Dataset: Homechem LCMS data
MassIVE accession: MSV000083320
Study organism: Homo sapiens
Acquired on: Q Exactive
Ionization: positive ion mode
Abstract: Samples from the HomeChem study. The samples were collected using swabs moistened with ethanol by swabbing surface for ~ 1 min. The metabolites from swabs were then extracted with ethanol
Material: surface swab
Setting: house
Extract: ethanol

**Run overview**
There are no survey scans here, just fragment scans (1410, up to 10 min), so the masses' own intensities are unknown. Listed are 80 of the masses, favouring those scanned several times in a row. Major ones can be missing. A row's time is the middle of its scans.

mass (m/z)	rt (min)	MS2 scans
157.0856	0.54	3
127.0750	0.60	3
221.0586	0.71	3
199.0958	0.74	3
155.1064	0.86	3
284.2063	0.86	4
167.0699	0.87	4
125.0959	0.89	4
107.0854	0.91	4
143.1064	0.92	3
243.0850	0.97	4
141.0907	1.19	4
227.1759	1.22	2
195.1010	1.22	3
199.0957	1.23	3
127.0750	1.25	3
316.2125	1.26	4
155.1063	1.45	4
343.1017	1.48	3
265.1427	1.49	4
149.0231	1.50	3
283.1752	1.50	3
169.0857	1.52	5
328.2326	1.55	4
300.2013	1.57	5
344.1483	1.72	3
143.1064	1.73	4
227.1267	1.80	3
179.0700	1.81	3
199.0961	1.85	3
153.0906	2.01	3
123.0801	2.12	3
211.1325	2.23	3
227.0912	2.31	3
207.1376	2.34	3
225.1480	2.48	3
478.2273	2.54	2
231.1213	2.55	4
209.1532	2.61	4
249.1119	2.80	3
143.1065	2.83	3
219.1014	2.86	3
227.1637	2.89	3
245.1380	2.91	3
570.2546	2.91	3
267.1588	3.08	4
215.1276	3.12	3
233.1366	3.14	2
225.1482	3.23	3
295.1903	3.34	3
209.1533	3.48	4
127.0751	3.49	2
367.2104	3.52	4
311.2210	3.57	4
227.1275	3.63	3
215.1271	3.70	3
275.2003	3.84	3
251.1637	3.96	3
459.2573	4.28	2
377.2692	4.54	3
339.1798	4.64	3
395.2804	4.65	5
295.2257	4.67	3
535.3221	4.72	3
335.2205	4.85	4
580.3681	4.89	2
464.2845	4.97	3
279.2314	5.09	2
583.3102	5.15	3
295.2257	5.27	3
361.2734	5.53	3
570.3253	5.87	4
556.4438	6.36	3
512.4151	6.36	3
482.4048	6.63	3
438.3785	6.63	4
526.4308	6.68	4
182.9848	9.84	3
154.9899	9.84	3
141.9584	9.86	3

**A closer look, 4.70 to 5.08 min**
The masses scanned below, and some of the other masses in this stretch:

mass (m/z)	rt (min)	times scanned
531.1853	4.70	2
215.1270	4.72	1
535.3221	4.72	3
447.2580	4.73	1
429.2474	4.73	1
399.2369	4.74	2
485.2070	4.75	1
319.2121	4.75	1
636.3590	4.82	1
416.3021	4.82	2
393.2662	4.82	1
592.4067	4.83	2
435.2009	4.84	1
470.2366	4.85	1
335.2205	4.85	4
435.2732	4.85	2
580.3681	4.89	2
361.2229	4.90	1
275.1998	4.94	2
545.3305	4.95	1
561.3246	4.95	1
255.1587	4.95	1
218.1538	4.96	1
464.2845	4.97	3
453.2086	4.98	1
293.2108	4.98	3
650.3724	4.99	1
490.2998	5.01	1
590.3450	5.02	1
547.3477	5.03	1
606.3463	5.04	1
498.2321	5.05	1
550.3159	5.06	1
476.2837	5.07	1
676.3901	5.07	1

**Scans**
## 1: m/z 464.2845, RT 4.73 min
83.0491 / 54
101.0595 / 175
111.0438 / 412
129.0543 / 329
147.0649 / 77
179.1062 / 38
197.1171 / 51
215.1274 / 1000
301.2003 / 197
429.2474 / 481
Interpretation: C22H42NO9+; most likely C22H38O9 as [M+NH4]+. No structure assigned. Confidence 0.99.
Annotated peaks: 83.0491: C5H7O+; 101.0595: C5H9O2+; 111.0438: C6H7O2+; 129.0543: C6H9O3+; 147.0649: C6H11O4+; 197.1171: C11H17O3+; 215.1274: C11H19O4+; 301.2003: C16H29O5+ (C6H13NO4 lost); 429.2474: C22H37O8+ (H2O + NH3 lost)

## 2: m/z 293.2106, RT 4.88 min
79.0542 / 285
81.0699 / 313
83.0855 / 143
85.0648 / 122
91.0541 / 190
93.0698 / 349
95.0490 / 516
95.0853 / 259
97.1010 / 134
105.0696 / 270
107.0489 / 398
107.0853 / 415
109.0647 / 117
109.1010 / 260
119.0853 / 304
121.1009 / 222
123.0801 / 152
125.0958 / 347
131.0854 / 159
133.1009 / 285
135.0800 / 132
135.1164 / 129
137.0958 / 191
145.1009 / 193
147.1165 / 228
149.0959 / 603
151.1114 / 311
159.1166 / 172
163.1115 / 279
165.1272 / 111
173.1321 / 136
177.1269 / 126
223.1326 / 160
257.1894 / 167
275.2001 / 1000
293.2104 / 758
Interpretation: Composition C18H29O3+; not identified further. Confidence 1.00.
Annotated peaks: 79.0542: C6H7+; 81.0699: C6H9+; 83.0855: C6H11+; 85.0648: C5H9O+; 91.0541: C7H7+; 93.0698: C7H9+; 95.0490: C6H7O+ (C12H22O2 lost); 95.0853: C7H11+ (C11H18O3 lost); 97.1010: C7H13+ (C11H16O3 lost); 105.0696: C8H9+ (C10H20O3 lost); 107.0489: C7H7O+ (C11H22O2 lost); 107.0853: C8H11+ (C10H18O3 lost); 109.0647: C7H9O+ (C11H20O2 lost); 109.1010: C8H13+ (C10H16O3 lost); 119.0853: C9H11+ (C9H18O3 lost); 121.1009: C9H13+ (C9H16O3 lost); 123.0801: C8H11O+ (C10H18O2 lost); 125.0958: C8H13O+ (C10H16O2 lost); 131.0854: C10H11+ (C8H18O3 lost); 133.1009: C10H13+ (C8H16O3 lost); 135.0800: C9H11O+ (C9H18O2 lost); 135.1164: C10H15+ (C8H14O3 lost); 137.0958: C9H13O+ (C9H16O2 lost); 145.1009: C11H13+ (C7H16O3 lost); 147.1165: C11H15+ (C7H14O3 lost); 149.0959: C10H13O+ (C8H16O2 lost); 151.1114: C10H15O+ (C8H14O2 lost); 159.1166: C12H15+ (C6H14O3 lost); 163.1115: C11H15O+ (C7H14O2 lost); 165.1272: C11H17O+ (C7H12O2 lost); 173.1321: C13H17+ (C5H12O3 lost); 177.1269: C12H17O+ (C6H12O2 lost); 223.1326: C13H19O3+ (C5H10 lost); 257.1894: C18H25O+ (2 H2O lost); 275.2001: C18H27O2+ (H2O lost); 293.2104: precursor

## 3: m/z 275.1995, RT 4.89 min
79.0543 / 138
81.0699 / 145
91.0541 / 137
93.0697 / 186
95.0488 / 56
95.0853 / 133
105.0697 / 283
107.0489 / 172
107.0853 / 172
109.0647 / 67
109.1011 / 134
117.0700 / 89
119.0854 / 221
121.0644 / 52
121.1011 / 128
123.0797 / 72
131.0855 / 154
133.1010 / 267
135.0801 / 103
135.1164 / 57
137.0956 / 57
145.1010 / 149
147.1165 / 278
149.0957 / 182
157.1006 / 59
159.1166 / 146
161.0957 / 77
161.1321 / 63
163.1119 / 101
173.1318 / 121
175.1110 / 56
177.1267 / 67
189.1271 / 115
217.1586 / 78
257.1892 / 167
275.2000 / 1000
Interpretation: Composition C18H27O2+; not identified further. Confidence 1.00. Likely class: Fatty Acyls.
Annotated peaks: 79.0543: C6H7+ (C12H20O2 lost); 81.0699: C6H9+ (C12H18O2 lost); 91.0541: C7H7+ (C11H20O2 lost); 93.0697: C7H9+ (C11H18O2 lost); 95.0488: C6H7O+ (C12H20O lost); 95.0853: C7H11+ (C11H16O2 lost); 105.0697: C8H9+ (C10H18O2 lost); 107.0489: C7H7O+ (C11H20O lost); 107.0853: C8H11+ (C10H16O2 lost); 109.0647: C7H9O+ (C11H18O lost); 109.1011: C8H13+ (C10H14O2 lost); 117.0700: C9H9+ (C9H18O2 lost); 119.0854: C9H11+ (C9H16O2 lost); 121.0644: C8H9O+ (C10H18O lost); 121.1011: C9H13+ (C9H14O2 lost); 123.0797: C8H11O+ (C10H16O lost); 131.0855: C10H11+ (C8H16O2 lost); 133.1010: C10H13+ (C8H14O2 lost); 135.0801: C9H11O+ (C9H16O lost); 135.1164: C10H15+ (C8H12O2 lost); 137.0956: C9H13O+ (C9H14O lost); 145.1010: C11H13+ (C7H14O2 lost); 147.1165: C11H15+ (C7H12O2 lost); 149.0957: C10H13O+ (C8H14O lost); 157.1006: C12H13+ (C6H14O2 lost); 159.1166: C12H15+ (C6H12O2 lost); 161.0957: C11H13O+ (C7H14O lost); 161.1321: C12H17+ (C6H10O2 lost); 163.1119: C11H15O+ (C7H12O lost); 173.1318: C13H17+ (C5H10O2 lost); 175.1110: C12H15O+ (C6H12O lost); 177.1267: C12H17O+ (C6H10O lost); 189.1271: C13H17O+ (C5H10O lost); 217.1586: C15H21O+ (C3H6O lost); 257.1892: C18H25O+ (H2O lost); 275.2000: precursor

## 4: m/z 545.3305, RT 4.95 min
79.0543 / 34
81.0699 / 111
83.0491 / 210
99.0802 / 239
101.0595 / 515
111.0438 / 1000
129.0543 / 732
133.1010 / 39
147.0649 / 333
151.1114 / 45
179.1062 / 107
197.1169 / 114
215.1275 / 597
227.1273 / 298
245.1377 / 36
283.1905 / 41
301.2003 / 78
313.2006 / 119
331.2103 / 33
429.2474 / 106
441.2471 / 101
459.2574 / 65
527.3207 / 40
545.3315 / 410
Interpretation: Best ion formula, uncertain: C28H49O10+. Confidence 0.78.
Annotated peaks: 81.0699: C6H9+; 83.0491: C5H7O+; 99.0802: C6H11O+; 101.0595: C5H9O2+; 111.0438: C6H7O2+; 129.0543: C6H9O3+; 147.0649: C6H11O4+; 151.1114: C10H15O+; 179.1062: C11H15O2+; 197.1169: C11H17O3+; 215.1275: C11H19O4+; 227.1273: C12H19O4+; 283.1905: C16H27O4+; 301.2003: C16H29O5+; 313.2006: C17H29O5+; 429.2474: C22H37O8+ (C6H12O2 lost); 441.2471: C23H37O8+ (C5H12O2 lost); 459.2574: C23H39O9+ (C5H10O lost); 527.3207: C28H47O9+ (H2O lost); 545.3315: precursor

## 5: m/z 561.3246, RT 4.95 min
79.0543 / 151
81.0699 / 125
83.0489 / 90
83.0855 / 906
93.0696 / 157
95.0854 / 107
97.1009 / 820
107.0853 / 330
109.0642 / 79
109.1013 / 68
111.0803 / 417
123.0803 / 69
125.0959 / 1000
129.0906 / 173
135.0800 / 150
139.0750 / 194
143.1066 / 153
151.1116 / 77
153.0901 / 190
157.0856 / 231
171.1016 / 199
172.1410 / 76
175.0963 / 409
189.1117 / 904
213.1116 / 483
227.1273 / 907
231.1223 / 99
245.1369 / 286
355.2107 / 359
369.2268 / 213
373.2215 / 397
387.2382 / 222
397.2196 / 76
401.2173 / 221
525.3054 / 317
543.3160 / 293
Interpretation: Best ion formula, uncertain: C28H49O11+.
Annotated peaks: 79.0543: C6H7+; 81.0699: C6H9+; 83.0489: C5H7O+; 83.0855: C6H11+; 93.0696: C7H9+; 95.0854: C7H11+; 97.1009: C7H13+; 107.0853: C8H11+; 109.0642: C7H9O+; 109.1013: C8H13+; 111.0803: C7H11O+; 123.0803: C8H11O+; 125.0959: C8H13O+; 129.0906: C7H13O2+; 135.0800: C9H11O+; 139.0750: C8H11O2+; 143.1066: C8H15O2+; 151.1116: C10H15O+; 153.0901: C9H13O2+; 157.0856: C8H13O3+; 171.1016: C9H15O3+; 175.0963: C8H15O4+; 189.1117: C9H17O4+; 213.1116: C11H17O4+; 227.1273: C12H19O4+; 231.1223: C11H19O5+; 245.1369: C12H21O5+; 355.2107: C19H31O6+; 369.2268: C20H33O6+ (C8H16O5 lost); 373.2215: C19H33O7+ (C9H16O4 lost); 387.2382: C20H35O7+ (C8H14O4 lost); 401.2173: C20H33O8+ (C8H16O3 lost); 525.3054: C28H45O9+ (2 H2O lost); 543.3160: C28H47O10+ (H2O lost)

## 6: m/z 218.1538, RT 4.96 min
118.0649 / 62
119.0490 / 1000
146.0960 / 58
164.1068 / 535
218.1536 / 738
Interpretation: C14H20NO+; most likely C14H19NO as [M+H]+. No structure assigned. Confidence 0.98. Likely class: Benzene and substituted derivatives.
Annotated peaks: 118.0649: C8H8N+ (C6H12O lost); 119.0490: C8H7O+ (C6H13N lost); 146.0960: C10H12N+ (C4H8O lost); 164.1068: C10H14NO+ (C4H6 lost); 218.1536: precursor

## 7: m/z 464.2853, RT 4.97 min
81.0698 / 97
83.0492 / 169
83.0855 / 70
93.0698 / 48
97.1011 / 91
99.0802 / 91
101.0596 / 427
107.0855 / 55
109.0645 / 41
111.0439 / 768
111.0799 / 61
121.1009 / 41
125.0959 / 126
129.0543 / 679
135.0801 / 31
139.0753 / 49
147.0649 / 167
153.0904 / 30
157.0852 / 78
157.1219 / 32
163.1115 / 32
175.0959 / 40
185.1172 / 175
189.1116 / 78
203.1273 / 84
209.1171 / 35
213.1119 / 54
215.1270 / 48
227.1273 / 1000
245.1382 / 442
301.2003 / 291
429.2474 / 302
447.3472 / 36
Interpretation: Best ion formula, uncertain: C22H42NO9+. This scan alone may not settle the call. Confidence 0.74.
Annotated peaks: 81.0698: C6H9+; 83.0492: C5H7O+; 83.0855: C6H11+; 93.0698: C7H9+; 97.1011: C7H13+; 99.0802: C6H11O+; 101.0596: C5H9O2+; 107.0855: C8H11+; 109.0645: C7H9O+; 111.0439: C6H7O2+; 111.0799: C7H11O+; 121.1009: C9H13+; 125.0959: C8H13O+; 129.0543: C6H9O3+; 139.0753: C8H11O2+; 147.0649: C6H11O4+; 157.0852: C8H13O3+; 175.0959: C8H15O4+; 185.1172: C10H17O3+; 189.1116: C9H17O4+; 203.1273: C10H19O4+; 213.1119: C11H17O4+; 215.1270: C11H19O4+; 227.1273: C12H19O4+; 245.1382: C12H21O5+; 301.2003: C16H29O5+ (C6H13NO4 lost); 429.2474: C22H37O8+ (H2O + NH3 lost)

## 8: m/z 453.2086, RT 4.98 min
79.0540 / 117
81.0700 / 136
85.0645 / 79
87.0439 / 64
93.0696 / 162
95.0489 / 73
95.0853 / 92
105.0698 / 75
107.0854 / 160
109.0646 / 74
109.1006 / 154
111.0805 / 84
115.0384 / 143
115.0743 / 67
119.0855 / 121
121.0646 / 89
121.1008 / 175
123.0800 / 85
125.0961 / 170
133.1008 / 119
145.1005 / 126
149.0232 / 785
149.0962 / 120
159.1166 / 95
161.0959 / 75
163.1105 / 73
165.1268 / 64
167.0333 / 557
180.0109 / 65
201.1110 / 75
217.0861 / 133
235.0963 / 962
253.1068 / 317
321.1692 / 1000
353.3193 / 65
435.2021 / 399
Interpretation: Small ions: 165.1268 C11H17O+, 159.1166 C12H15+, 149.0962 C10H13O+, 145.1005 C11H13+, 133.1008 C10H13+, 125.0961 C8H13O+, 123.0800 C8H11O+, 121.1008 C9H13+, 121.0646 C8H9O+, 119.0855 C9H11+, 115.0384 C5H7O3+, 111.0805 C7H11O+, 109.1006 C8H13+, 109.0646 C7H9O+, 107.0854 C8H11+, 105.0698 C8H9+, 95.0853 C7H11+, 95.0489 C6H7O+, 93.0696 C7H9+, 87.0439 C4H7O2+, 85.0645 C5H9O+, 81.0700 C6H9+, 79.0540 C6H7+. Formula candidates: C21H34NaO9+, score 0.28.

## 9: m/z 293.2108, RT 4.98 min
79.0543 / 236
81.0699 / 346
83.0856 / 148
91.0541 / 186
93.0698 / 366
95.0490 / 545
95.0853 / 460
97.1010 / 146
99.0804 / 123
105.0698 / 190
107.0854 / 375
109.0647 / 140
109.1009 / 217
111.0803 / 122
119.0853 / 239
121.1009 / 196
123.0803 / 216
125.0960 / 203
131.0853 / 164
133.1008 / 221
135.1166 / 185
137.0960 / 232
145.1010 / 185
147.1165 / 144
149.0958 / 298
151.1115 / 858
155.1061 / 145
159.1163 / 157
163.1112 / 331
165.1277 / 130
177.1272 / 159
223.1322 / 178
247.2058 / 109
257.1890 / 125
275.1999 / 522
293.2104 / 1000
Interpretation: Composition C18H29O3+; not identified further. Confidence 1.00.
Annotated peaks: 79.0543: C6H7+; 81.0699: C6H9+; 83.0856: C6H11+; 91.0541: C7H7+; 93.0698: C7H9+; 95.0490: C6H7O+ (C12H22O2 lost); 95.0853: C7H11+ (C11H18O3 lost); 97.1010: C7H13+ (C11H16O3 lost); 99.0804: C6H11O+ (C12H18O2 lost); 105.0698: C8H9+ (C10H20O3 lost); 107.0854: C8H11+ (C10H18O3 lost); 109.0647: C7H9O+ (C11H20O2 lost); 109.1009: C8H13+ (C10H16O3 lost); 111.0803: C7H11O+ (C11H18O2 lost); 119.0853: C9H11+ (C9H18O3 lost); 121.1009: C9H13+ (C9H16O3 lost); 123.0803: C8H11O+ (C10H18O2 lost); 125.0960: C8H13O+ (C10H16O2 lost); 131.0853: C10H11+ (C8H18O3 lost); 133.1008: C10H13+ (C8H16O3 lost); 135.1166: C10H15+ (C8H14O3 lost); 137.0960: C9H13O+ (C9H16O2 lost); 145.1010: C11H13+ (C7H16O3 lost); 147.1165: C11H15+ (C7H14O3 lost); 149.0958: C10H13O+ (C8H16O2 lost); 151.1115: C10H15O+ (C8H14O2 lost); 155.1061: C9H15O2+ (C9H14O lost); 159.1163: C12H15+ (C6H14O3 lost); 163.1112: C11H15O+ (C7H14O2 lost); 165.1277: C11H17O+ (C7H12O2 lost); 177.1272: C12H17O+ (C6H12O2 lost); 223.1322: C13H19O3+ (C5H10 lost); 247.2058: C17H27O+ (CH2O2 lost); 257.1890: C18H25O+ (2 H2O lost); 275.1999: C18H27O2+ (H2O lost); 293.2104: precursor

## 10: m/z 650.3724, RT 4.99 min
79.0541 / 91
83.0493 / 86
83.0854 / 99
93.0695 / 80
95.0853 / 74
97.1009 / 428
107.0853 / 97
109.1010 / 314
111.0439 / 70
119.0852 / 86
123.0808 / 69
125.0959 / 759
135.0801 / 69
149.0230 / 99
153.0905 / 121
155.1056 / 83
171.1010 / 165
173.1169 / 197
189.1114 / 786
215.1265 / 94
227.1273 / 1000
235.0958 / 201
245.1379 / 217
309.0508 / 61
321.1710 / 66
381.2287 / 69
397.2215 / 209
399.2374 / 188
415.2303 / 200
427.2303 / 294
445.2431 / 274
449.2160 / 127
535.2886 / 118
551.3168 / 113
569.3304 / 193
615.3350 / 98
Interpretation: Best ion formula, uncertain: C31H56NO13+.
Annotated peaks: 79.0541: C6H7+; 83.0493: C5H7O+; 83.0854: C6H11+; 93.0695: C7H9+; 95.0853: C7H11+; 97.1009: C7H13+; 107.0853: C8H11+; 109.1010: C8H13+; 111.0439: C6H7O2+; 119.0852: C9H11+; 123.0808: C8H11O+; 125.0959: C8H13O+; 135.0801: C9H11O+; 149.0230: C8H5O3+; 153.0905: C9H13O2+; 155.1056: C9H15O2+; 171.1010: C9H15O3+; 173.1169: C9H17O3+; 189.1114: C9H17O4+; 215.1265: C11H19O4+; 227.1273: C12H19O4+; 235.0958: C13H15O4+; 245.1379: C12H21O5+; 397.2215: C21H33O7+; 399.2374: C21H35O7+; 415.2303: C21H35O8+; 427.2303: C22H35O8+; 445.2431: C22H37O9+; 535.2886: C29H43O9+; 569.3304: C30H49O10+; 615.3350: C31H51O12+ (H2O + NH3 lost)

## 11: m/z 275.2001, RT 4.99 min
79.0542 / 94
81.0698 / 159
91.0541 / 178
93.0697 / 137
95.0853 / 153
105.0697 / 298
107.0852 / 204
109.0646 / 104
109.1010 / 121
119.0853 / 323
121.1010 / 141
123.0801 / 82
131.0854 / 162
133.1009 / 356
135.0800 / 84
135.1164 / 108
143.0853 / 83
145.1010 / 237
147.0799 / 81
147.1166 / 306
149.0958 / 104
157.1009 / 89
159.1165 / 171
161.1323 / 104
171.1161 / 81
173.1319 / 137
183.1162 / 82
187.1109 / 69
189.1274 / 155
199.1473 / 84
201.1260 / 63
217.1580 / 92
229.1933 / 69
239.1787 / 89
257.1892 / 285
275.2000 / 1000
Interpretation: Composition C18H27O2+; not identified further. Confidence 1.00. Likely class: Fatty Acyls.
Annotated peaks: 79.0542: C6H7+ (C12H20O2 lost); 81.0698: C6H9+ (C12H18O2 lost); 91.0541: C7H7+ (C11H20O2 lost); 93.0697: C7H9+ (C11H18O2 lost); 95.0853: C7H11+ (C11H16O2 lost); 105.0697: C8H9+ (C10H18O2 lost); 107.0852: C8H11+ (C10H16O2 lost); 109.0646: C7H9O+ (C11H18O lost); 109.1010: C8H13+ (C10H14O2 lost); 119.0853: C9H11+ (C9H16O2 lost); 121.1010: C9H13+ (C9H14O2 lost); 123.0801: C8H11O+ (C10H16O lost); 131.0854: C10H11+ (C8H16O2 lost); 133.1009: C10H13+ (C8H14O2 lost); 135.0800: C9H11O+ (C9H16O lost); 135.1164: C10H15+ (C8H12O2 lost); 143.0853: C11H11+ (C7H16O2 lost); 145.1010: C11H13+ (C7H14O2 lost); 147.0799: C10H11O+ (C8H16O lost); 147.1166: C11H15+ (C7H12O2 lost); 149.0958: C10H13O+ (C8H14O lost); 157.1009: C12H13+ (C6H14O2 lost); 159.1165: C12H15+ (C6H12O2 lost); 161.1323: C12H17+ (C6H10O2 lost); 171.1161: C13H15+ (C5H12O2 lost); 173.1319: C13H17+ (C5H10O2 lost); 187.1109: C13H15O+ (C5H12O lost); 189.1274: C13H17O+ (C5H10O lost); 199.1473: C15H19+ (C3H8O2 lost); 217.1580: C15H21O+ (C3H6O lost); 239.1787: C18H23+ (2 H2O lost); 257.1892: C18H25O+ (H2O lost); 275.2000: precursor

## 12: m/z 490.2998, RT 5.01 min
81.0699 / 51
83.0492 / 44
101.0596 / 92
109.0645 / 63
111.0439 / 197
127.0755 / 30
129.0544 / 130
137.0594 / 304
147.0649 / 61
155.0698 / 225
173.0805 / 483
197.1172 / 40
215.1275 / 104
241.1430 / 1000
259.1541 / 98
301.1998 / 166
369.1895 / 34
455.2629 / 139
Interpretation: Best ion formula, uncertain: C24H44NO9+. Confidence 0.51.
Annotated peaks: 81.0699: C6H9+; 83.0492: C5H7O+; 101.0596: C5H9O2+; 109.0645: C7H9O+; 111.0439: C6H7O2+; 129.0544: C6H9O3+; 137.0594: C8H9O2+; 147.0649: C6H11O4+; 155.0698: C8H11O3+; 173.0805: C8H13O4+; 197.1172: C11H17O3+; 215.1275: C11H19O4+; 241.1430: C13H21O4+; 259.1541: C13H23O5+; 301.1998: C16H29O5+ (C8H15NO4 lost); 455.2629: C24H39O8+ (H2O + NH3 lost)

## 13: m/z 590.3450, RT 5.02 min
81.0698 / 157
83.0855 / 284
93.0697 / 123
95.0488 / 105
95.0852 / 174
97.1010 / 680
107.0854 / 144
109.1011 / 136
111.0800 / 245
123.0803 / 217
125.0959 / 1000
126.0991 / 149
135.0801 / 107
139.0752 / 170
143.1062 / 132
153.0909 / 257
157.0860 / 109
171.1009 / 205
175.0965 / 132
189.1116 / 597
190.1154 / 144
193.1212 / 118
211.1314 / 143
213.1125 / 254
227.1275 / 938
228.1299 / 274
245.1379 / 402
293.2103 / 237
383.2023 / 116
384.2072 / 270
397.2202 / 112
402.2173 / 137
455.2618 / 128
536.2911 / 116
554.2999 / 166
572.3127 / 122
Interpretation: Small ions: 157.0860 C8H13O3+, 153.0909 C9H13O2+, 143.1062 C8H15O2+, 139.0752 C8H11O2+, 135.0801 C9H11O+, 125.0959 C8H13O+, 123.0803 C8H11O+, 111.0800 C7H11O+, 109.1011 C8H13+, 107.0854 C8H11+, 97.1010 C7H13+, 95.0852 C7H11+, 95.0488 C6H7O+, 93.0697 C7H9+, 83.0855 C6H11+, 81.0698 C6H9+.

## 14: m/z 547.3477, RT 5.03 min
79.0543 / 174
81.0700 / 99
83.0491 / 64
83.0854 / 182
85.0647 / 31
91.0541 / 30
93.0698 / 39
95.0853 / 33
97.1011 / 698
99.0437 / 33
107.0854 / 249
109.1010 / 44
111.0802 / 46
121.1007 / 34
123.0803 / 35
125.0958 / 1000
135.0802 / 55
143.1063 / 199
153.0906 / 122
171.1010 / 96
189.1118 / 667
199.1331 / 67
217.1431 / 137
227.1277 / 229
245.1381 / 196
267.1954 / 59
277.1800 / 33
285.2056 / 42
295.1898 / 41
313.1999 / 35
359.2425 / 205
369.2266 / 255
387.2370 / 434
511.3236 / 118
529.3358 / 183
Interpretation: C28H51O10+; most likely C28H50O10 as [M+H]+. No structure assigned. Confidence 0.84.
Annotated peaks: 79.0543: C6H7+; 81.0700: C6H9+; 83.0491: C5H7O+; 83.0854: C6H11+; 97.1011: C7H13+; 107.0854: C8H11+; 109.1010: C8H13+; 111.0802: C7H11O+; 125.0958: C8H13O+; 135.0802: C9H11O+; 143.1063: C8H15O2+; 153.0906: C9H13O2+; 171.1010: C9H15O3+; 189.1118: C9H17O4+; 199.1331: C11H19O3+; 217.1431: C11H21O4+; 227.1277: C12H19O4+; 245.1381: C12H21O5+; 267.1954: C16H27O3+; 285.2056: C16H29O4+; 295.1898: C17H27O4+; 359.2425: C19H35O6+ (C9H16O4 lost); 369.2266: C20H33O6+ (C8H18O4 lost); 387.2370: C20H35O7+ (C8H16O3 lost); 529.3358: C28H49O9+ (H2O lost)

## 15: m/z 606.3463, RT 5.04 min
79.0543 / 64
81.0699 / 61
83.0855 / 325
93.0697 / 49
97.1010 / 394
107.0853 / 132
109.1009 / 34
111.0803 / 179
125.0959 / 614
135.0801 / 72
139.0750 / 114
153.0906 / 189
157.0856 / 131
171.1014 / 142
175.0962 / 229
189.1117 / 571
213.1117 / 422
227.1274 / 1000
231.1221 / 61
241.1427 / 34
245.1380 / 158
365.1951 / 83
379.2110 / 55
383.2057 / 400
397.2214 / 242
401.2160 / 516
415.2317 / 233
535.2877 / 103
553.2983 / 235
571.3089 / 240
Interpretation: Best ion formula, uncertain: C29H52NO12+.
Annotated peaks: 79.0543: C6H7+; 81.0699: C6H9+; 83.0855: C6H11+; 93.0697: C7H9+; 97.1010: C7H13+; 107.0853: C8H11+; 111.0803: C7H11O+; 125.0959: C8H13O+; 135.0801: C9H11O+; 139.0750: C8H11O2+; 153.0906: C9H13O2+; 157.0856: C8H13O3+; 171.1014: C9H15O3+; 175.0962: C8H15O4+; 189.1117: C9H17O4+; 213.1117: C11H17O4+; 227.1274: C12H19O4+; 231.1221: C11H19O5+; 245.1380: C12H21O5+; 383.2057: C20H31O7+; 397.2214: C21H33O7+; 401.2160: C20H33O8+; 415.2317: C21H35O8+ (C8H17NO4 lost); 535.2877: C29H43O9+; 553.2983: C29H45O10+ (2 H2O + NH3 lost); 571.3089: C29H47O11+ (H2O + NH3 lost)

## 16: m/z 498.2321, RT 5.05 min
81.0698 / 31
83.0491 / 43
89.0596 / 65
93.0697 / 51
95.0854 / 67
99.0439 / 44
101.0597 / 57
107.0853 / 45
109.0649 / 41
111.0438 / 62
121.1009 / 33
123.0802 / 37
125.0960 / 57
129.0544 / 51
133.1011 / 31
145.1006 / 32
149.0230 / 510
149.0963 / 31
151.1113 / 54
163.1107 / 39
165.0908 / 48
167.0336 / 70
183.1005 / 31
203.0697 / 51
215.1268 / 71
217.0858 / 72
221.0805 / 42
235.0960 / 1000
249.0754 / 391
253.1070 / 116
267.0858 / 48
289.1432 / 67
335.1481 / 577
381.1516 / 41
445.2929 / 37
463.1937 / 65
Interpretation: C24H36NO10+; most likely C24H32O10 as [M+NH4]+. No structure assigned. Confidence 0.94.
Annotated peaks: 83.0491: C5H7O+; 89.0596: C4H9O2+; 93.0697: C7H9+; 95.0854: C7H11+; 99.0439: C5H7O2+; 101.0597: C5H9O2+; 107.0853: C8H11+; 109.0649: C7H9O+; 111.0438: C6H7O2+; 125.0960: C8H13O+; 129.0544: C6H9O3+; 149.0230: C8H5O3+; 151.1113: C10H15O+; 165.0908: C10H13O2+; 167.0336: C8H7O4+; 203.0697: C12H11O3+; 215.1268: C11H19O4+; 217.0858: C13H13O3+; 221.0805: C12H13O4+; 235.0960: C13H15O4+; 249.0754: C13H13O5+; 253.1070: C13H17O5+; 267.0858: C13H15O6+; 289.1432: C17H21O4+; 335.1481: C18H23O6+ (C6H13NO4 lost); 463.1937: C24H31O9+ (H2O + NH3 lost)

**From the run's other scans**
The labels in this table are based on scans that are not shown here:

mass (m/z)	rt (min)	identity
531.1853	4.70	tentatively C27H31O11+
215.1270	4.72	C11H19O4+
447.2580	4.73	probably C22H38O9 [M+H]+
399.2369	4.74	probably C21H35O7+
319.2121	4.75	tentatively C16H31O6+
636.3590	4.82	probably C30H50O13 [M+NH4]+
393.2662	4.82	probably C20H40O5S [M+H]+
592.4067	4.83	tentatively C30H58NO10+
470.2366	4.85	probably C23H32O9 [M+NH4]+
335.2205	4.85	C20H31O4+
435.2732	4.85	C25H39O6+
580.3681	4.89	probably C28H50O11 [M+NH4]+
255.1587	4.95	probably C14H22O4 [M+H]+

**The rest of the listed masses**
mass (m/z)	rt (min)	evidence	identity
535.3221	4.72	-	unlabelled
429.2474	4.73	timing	probably [M+H-H2O]+ of the molecule that gives 447.2580 (C22H38O9)
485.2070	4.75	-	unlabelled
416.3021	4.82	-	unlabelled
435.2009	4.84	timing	probably [M+H-H2O]+ of the molecule that gives 470.2366 (C23H32O9)
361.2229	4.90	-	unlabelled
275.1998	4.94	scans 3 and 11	C18H27O2+
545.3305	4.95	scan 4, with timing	probably [M+H-H2O]+ of the molecule that gives 580.3681 (C28H50O11)
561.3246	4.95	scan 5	tentatively C28H49O11+
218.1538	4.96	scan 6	probably C14H19NO [M+H]+
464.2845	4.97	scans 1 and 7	probably C22H38O9 [M+NH4]+
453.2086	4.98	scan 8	unlabelled
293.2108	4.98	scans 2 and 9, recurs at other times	C18H29O3+ (perhaps background, or a peak's tail)
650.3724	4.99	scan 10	tentatively C31H56NO13+
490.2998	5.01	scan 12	tentatively C24H44NO9+
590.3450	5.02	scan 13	unlabelled
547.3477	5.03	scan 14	probably C28H50O10 [M+H]+
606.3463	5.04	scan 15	tentatively C29H52NO12+
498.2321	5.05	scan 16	probably C24H32O10 [M+NH4]+
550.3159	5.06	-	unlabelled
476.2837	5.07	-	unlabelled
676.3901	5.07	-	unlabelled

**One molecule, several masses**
- At 4.73 min, 2 masses probably come from one molecule, C22H38O9: 447.2580 [M+H]+ and 429.2474 [M+H-H2O]+.
- At 4.85 min, 2 masses probably come from one molecule, C23H32O9: 470.2366 [M+NH4]+ and 435.2009 [M+H-H2O]+.
- At 4.89 min, 2 masses probably come from one molecule, C28H50O11: 580.3681 [M+NH4]+ and 545.3305 [M+H-H2O]+.